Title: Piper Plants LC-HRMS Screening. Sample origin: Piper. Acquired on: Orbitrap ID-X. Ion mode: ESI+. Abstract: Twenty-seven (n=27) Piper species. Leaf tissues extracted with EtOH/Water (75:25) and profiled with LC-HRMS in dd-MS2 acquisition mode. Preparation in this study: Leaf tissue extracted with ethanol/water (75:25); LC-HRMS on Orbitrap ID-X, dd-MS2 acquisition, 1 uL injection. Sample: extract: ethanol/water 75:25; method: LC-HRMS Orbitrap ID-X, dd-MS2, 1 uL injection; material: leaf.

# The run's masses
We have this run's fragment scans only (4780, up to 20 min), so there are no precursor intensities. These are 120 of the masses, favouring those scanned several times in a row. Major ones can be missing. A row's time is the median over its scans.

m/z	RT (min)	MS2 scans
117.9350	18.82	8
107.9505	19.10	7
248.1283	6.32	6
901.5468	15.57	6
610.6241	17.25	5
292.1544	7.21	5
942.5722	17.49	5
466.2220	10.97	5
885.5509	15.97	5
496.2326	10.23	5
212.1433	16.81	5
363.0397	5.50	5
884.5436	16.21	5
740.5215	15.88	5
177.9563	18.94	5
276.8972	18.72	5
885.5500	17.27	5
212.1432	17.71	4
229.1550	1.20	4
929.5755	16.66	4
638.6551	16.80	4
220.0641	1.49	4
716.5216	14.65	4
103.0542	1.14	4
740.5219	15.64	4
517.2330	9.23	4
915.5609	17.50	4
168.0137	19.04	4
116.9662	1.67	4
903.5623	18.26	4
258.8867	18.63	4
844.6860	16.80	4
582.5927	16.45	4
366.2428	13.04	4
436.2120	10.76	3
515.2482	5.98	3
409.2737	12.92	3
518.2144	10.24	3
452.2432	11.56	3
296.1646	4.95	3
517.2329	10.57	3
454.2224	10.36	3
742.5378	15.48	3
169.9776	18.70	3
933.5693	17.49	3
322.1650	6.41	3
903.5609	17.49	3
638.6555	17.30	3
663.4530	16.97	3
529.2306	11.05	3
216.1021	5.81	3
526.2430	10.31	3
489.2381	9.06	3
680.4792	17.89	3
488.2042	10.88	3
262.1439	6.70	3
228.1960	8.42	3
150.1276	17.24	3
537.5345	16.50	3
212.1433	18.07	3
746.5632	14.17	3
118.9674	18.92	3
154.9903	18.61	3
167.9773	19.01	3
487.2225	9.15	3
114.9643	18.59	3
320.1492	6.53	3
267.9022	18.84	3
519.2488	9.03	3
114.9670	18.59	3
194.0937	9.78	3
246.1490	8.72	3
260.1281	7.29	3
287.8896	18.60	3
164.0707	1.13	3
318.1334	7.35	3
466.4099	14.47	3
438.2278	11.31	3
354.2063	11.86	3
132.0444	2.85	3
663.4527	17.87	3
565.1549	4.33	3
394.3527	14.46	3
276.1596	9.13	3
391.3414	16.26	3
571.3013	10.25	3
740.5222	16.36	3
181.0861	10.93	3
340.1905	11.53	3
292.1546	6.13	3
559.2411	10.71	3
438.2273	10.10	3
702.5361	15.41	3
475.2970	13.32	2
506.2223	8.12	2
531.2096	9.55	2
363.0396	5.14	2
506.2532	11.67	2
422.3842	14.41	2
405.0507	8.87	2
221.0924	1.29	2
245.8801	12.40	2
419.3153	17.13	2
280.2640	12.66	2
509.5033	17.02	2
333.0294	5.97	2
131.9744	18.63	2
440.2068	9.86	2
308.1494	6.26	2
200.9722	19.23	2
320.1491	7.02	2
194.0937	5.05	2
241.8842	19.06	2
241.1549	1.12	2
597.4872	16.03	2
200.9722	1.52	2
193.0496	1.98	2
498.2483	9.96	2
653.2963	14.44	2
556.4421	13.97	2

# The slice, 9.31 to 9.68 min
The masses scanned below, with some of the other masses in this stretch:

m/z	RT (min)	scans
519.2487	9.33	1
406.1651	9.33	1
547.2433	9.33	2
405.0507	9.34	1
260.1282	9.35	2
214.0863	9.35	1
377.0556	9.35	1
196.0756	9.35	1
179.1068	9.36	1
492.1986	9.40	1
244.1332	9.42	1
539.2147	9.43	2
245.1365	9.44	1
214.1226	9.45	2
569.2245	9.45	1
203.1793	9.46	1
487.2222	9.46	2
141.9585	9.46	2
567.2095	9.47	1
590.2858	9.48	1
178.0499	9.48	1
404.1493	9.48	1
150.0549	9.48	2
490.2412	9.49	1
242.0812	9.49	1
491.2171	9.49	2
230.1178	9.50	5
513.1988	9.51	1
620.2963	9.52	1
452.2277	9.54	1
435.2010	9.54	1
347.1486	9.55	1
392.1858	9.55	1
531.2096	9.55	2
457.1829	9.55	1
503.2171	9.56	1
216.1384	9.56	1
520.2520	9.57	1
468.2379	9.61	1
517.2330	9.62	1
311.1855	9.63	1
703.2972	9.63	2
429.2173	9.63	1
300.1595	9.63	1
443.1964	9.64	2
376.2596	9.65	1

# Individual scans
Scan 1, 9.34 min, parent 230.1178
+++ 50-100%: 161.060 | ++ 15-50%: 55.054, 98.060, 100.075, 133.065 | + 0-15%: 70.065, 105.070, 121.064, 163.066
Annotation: The ion is C14H16NO2+.
Peak assignments: 161.060 = C10H9O2+ (loss of C4H7N); 133.065 = C9H9O+ (loss of C5H7NO); 121.064 = C8H9O+; 105.070 = C8H9+; 100.075 = C5H10NO+; 98.060 = C5H8NO+; 70.065 = C4H8N+; 55.054 = C4H7+

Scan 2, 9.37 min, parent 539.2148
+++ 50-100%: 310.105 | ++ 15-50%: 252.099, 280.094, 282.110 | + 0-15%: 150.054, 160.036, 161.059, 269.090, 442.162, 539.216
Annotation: Ion formula probably C30H32N2NaO6+. This ion alone may not settle the call.
Peak assignments: 539.216 = precursor; 442.162 = C25H25NNaO5+ (loss of C5H7NO); 310.105 = C16H17NNaO4+; 282.110 = C15H17NNaO3+; 280.094 = C15H15NNaO3+; 269.090 = C13H14N2NaO3+; 252.099 = C14H15NNaO2+; 161.059 = C10H9O2+; 160.036 = C7H7NNaO2+; 150.054 = C8H8NO2+

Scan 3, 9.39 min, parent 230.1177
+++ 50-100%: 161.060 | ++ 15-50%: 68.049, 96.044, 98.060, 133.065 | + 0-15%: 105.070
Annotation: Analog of Piperlotine A (COc1ccc(C=CC(=O)N2CCCC2)cc1); mass difference -2.0157, -H2. Likely C14H15NO2, observed as [M+H]+. Most simply two fewer hydrogens (one more ring or double bond), position undetermined. The formula is firmer than the structure.
Peak assignments: 161.060 = C10H9O2+ (loss of C4H7N); 133.065 = C9H9O+ (loss of C5H7NO); 105.070 = C8H9+; 98.060 = C5H8NO+; 96.044 = C5H6NO+; 68.049 = C4H6N+

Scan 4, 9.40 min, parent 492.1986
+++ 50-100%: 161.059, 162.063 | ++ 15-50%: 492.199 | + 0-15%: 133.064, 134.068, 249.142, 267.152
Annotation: Ion formula probably C26H31NNaO7+. This ion alone may not settle the call.
Peak assignments: 492.199 = precursor; 161.059 = C10H9O2+; 133.064 = C9H9O+

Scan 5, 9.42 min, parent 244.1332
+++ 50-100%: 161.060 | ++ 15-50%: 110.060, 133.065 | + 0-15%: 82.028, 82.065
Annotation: Level 3: related to the [M+H]+ ion of Piperlotine A, COc1ccc(C=CC(=O)N2CCCC2)cc1, with +C (+12.0000 Da). So [M+H]+ of C15H17NO2. The link is tentative.
Peak assignments: 161.060 = C10H9O2+ (loss of C5H9N); 133.065 = C9H9O+; 110.060 = C6H8NO+; 82.065 = C5H8N+

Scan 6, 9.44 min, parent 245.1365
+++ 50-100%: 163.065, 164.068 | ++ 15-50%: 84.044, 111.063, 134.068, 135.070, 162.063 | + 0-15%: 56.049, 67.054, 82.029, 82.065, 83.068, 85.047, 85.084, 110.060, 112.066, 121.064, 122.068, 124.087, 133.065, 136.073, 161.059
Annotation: The ion is C15H18NO2+. The selected precursor is its M+1 isotope peak.

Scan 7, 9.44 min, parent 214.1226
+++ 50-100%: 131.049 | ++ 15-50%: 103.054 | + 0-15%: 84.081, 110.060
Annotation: C14H16NO+; most likely C14H15NO as [M+H]+. No structure assigned.
Peak assignments: 131.049 = C9H7O+ (loss of C5H9N); 110.060 = C6H8NO+; 103.054 = C8H7+; 84.081 = C5H10N+
Ranked candidates for C14H15NO [M+H]+: 1-(3,4-dihydro-2H-pyridin-1-yl)-3-phenylprop-2-en-1-one, O=C(C=Cc1ccccc1)N1C=CCCC1, p=13%; N-pent-4-ynyl-3-phenylprop-2-enamide, C#CCCCNC(=O)C=Cc1ccccc1, p=4%; other, p=83%

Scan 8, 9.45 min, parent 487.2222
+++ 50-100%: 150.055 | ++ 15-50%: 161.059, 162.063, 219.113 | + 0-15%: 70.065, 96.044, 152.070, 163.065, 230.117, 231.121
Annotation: Small ions: 96.044 C5H6NO+, 70.065 C4H8N+. Tentative formulas, best first: C21H35N4O7S+ 0.19. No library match.

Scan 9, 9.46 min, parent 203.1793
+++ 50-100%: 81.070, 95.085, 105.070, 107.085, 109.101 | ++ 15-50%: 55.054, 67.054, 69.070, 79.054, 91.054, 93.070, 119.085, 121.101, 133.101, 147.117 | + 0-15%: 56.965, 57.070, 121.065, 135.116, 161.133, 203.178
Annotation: The ion is C15H23+.
Peak assignments: 203.178 = precursor; 161.133 = C12H17+ (loss of C3H6); 147.117 = C11H15+ (loss of C4H8); 135.116 = C10H15+ (loss of C5H8); 133.101 = C10H13+ (loss of C5H10); 121.101 = C9H13+ (loss of C6H10); 119.085 = C9H11+ (loss of C6H12); 109.101 = C8H13+ (loss of C7H10); 107.085 = C8H11+ (loss of C7H12); 105.070 = C8H9+ (loss of C7H14); 95.085 = C7H11+; 93.070 = C7H9+; 91.054 = C7H7+; 81.070 = C6H9+; 79.054 = C6H7+; 69.070 = C5H9+; 67.054 = C5H7+; 57.070 = C4H9+; 55.054 = C4H7+

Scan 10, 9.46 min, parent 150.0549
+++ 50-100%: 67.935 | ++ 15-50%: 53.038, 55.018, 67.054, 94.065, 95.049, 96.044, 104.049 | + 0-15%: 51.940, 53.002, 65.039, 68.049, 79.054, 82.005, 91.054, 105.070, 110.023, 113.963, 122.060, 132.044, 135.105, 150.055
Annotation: The ion is C8H8NO2+.
Peak assignments: 150.055 = precursor; 132.044 = C8H6NO+ (loss of H2O); 122.060 = C7H8NO+ (loss of CO); 110.023 = C5H4NO2+ (loss of C3H4); 104.049 = C7H6N+ (loss of CH2O2); 96.044 = C5H6NO+ (loss of C3H2O); 95.049 = C6H7O+ (loss of C2HNO); 94.065 = C6H8N+ (loss of C2O2); 91.054 = C7H7+ (loss of CHNO2); 82.005 = C4H2O2+•; 79.054 = C6H7+ (loss of C2HNO2); 68.049 = C4H6N+ (loss of C4H2O2); 67.054 = C5H7+ (loss of C3HNO2); 65.039 = C5H5+ (loss of C3H3NO2); 55.018 = C3H3O+ (loss of C5H5NO); 53.038 = C4H5+ (loss of C4H3NO2); 53.002 = C3HO+ (loss of C5H7NO)

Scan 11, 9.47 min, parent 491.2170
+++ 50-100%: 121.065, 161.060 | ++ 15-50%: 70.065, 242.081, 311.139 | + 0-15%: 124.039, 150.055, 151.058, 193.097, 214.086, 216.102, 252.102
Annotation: The ion is C28H31N2O6+.
Peak assignments: 311.139 = C18H19N2O3+; 252.102 = C16H14NO2+; 242.081 = C14H12NO3+; 216.102 = C13H14NO2+; 214.086 = C13H12NO2+; 193.097 = C10H13N2O2+; 161.060 = C10H9O2+; 150.055 = C8H8NO2+; 124.039 = C6H6NO2+; 121.065 = C8H9O+; 70.065 = C4H8N+

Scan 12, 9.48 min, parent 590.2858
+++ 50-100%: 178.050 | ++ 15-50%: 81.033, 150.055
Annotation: Ion formula probably C33H40N3O7+.
Peak assignments: 178.050 = C9H8NO3+; 150.055 = C8H8NO2+; 81.033 = C5H5O+

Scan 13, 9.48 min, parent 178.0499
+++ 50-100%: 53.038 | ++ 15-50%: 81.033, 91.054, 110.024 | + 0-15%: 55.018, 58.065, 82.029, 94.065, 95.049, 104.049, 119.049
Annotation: The ion is C9H8NO3+.
Peak assignments: 119.049 = C8H7O+ (loss of CHNO2); 110.024 = C5H4NO2+ (loss of C4H4O); 104.049 = C7H6N+ (loss of C2H2O3); 95.049 = C6H7O+ (loss of C3HNO2); 94.065 = C6H8N+ (loss of C3O3); 91.054 = C7H7+ (loss of C2HNO3); 82.029 = C4H4NO+ (loss of C5H4O2); 81.033 = C5H5O+ (loss of C4H3NO2); 55.018 = C3H3O+; 53.038 = C4H5+

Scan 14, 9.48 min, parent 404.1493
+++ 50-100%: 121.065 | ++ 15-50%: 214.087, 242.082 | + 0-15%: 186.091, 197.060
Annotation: Ion formula probably C24H22NO5+.
Peak assignments: 242.082 = C14H12NO3+; 214.087 = C13H12NO2+; 197.060 = C13H9O2+; 186.091 = C12H12NO+; 121.065 = C8H9O+

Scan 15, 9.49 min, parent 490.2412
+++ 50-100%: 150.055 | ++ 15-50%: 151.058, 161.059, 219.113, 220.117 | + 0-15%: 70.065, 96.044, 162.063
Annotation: Small ions: 96.044 C5H6NO+, 70.065 C4H8N+. No formula scored well. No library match.

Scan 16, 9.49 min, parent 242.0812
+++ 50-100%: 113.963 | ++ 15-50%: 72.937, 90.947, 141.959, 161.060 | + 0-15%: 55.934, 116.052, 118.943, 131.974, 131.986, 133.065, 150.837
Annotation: Reads as iron adduct ion (FeC8H21NO2Na+).

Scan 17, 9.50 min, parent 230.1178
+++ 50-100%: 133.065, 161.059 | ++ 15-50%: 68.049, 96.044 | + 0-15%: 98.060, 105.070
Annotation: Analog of Piperlotine A (COc1ccc(C=CC(=O)N2CCCC2)cc1); mass difference -2.0157, -H2. Ion C14H16NO2+, neutral C14H15NO2. Likely change: two fewer hydrogens (one more ring or double bond). The formula is firmer than the structure.
Peak assignments: 161.059 = C10H9O2+ (loss of C4H7N); 133.065 = C9H9O+ (loss of C5H7NO); 105.070 = C8H9+; 98.060 = C5H8NO+; 96.044 = C5H6NO+; 68.049 = C4H6N+

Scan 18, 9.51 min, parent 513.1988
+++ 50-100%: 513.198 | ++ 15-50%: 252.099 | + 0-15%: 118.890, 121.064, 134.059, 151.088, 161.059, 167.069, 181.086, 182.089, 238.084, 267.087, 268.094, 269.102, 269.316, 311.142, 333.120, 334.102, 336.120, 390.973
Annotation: The ion is C28H30N2NaO6+. This ion alone may not settle the call.
Peak assignments: 513.198 = precursor; 336.120 = C18H19NNaO4+; 333.120 = C18H18N2NaO3+; 311.142 = C23H19O+; 269.102 = C13H17O6+; 268.094 = C14H15NNaO3+; 267.087 = C13H15O6+; 252.099 = C14H15NNaO2+; 238.084 = C13H13NNaO2+; 181.086 = C10H13O3+; 167.069 = C9H11O3+; 161.059 = C10H9O2+; 134.059 = C8H8NO+; 121.064 = C8H9O+

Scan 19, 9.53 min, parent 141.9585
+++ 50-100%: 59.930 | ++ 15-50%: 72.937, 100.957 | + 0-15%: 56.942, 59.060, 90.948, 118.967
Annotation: Reads as inorganic or metal-containing ion.

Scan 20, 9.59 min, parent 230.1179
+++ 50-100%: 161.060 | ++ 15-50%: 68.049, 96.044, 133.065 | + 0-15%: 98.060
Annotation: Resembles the [M+H]+ spectrum of Piperlotine A (COc1ccc(C=CC(=O)N2CCCC2)cc1, m/z 232.1332); the precursor differs by -H2. Ion C14H16NO2+, neutral C14H15NO2. Probably two fewer hydrogens (one more ring or double bond); the site is not known. The scaffold is a hypothesis.
Peak assignments: 161.060 = C10H9O2+ (loss of C4H7N); 133.065 = C9H9O+ (loss of C5H7NO); 98.060 = C5H8NO+; 96.044 = C5H6NO+; 68.049 = C4H6N+

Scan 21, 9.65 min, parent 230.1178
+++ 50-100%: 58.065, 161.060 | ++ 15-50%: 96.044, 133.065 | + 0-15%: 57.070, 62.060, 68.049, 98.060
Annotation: The ion is C14H16NO2+.
Peak assignments: 161.060 = C10H9O2+ (loss of C4H7N); 133.065 = C9H9O+ (loss of C5H7NO); 98.060 = C5H8NO+; 96.044 = C5H6NO+; 68.049 = C4H6N+; 62.060 = C2H8NO+; 58.065 = C3H8N+; 57.070 = C4H9+

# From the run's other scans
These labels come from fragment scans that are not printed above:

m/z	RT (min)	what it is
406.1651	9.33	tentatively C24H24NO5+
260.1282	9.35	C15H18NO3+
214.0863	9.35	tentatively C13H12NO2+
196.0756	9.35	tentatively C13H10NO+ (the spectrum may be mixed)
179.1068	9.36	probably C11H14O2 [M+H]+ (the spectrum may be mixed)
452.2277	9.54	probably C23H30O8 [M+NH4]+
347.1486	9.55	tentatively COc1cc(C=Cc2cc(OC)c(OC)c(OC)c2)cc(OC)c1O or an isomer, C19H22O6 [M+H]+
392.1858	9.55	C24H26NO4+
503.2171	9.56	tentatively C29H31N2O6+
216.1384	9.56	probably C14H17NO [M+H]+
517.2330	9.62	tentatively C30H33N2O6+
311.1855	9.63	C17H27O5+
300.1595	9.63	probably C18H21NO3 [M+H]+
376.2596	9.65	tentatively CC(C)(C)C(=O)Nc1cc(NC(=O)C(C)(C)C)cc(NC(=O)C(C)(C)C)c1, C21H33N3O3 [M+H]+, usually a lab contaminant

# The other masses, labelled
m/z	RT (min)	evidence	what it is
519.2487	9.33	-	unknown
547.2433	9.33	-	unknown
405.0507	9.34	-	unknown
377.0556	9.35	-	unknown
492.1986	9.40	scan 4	tentatively C26H31NNaO7+
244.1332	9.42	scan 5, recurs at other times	probably C15H17NO2 [M+H]+ (perhaps background, or a peak's tail)
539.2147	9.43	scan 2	tentatively C30H32N2NaO6+
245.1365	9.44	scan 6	perhaps an isotope peak of C15H18NO2+
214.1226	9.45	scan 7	probably C14H15NO [M+H]+
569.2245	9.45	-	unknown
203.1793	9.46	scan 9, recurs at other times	C15H23+ (perhaps background, or a peak's tail)
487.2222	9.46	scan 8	unknown
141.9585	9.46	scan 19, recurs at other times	probably an inorganic or metal-containing ion (perhaps background, or a peak's tail)
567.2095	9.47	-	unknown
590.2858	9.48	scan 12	tentatively C33H40N3O7+
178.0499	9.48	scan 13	C9H8NO3+
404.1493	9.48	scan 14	tentatively C24H22NO5+
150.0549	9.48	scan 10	C8H8NO2+
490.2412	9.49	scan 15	unknown
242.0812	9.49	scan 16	probably an iron adduct ion
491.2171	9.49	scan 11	C28H31N2O6+
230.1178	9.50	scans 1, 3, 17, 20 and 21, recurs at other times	probably C14H15NO2 [M+H]+ (perhaps background, or a peak's tail)
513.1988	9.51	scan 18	probably C28H30N2NaO6+
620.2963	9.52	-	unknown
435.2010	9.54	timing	probably [M+H]+ of the molecule that gives 452.2277 (C23H30O8)
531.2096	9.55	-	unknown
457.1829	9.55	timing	probably [M+Na]+ of the molecule that gives 452.2277 (C23H30O8)
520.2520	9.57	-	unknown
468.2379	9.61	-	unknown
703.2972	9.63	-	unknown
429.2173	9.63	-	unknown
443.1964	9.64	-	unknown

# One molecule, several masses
- At 9.54 min, 3 masses probably come from one molecule, C23H30O8: 452.2277 [M+NH4]+, 435.2010 [M+H]+ and 457.1829 [M+Na]+.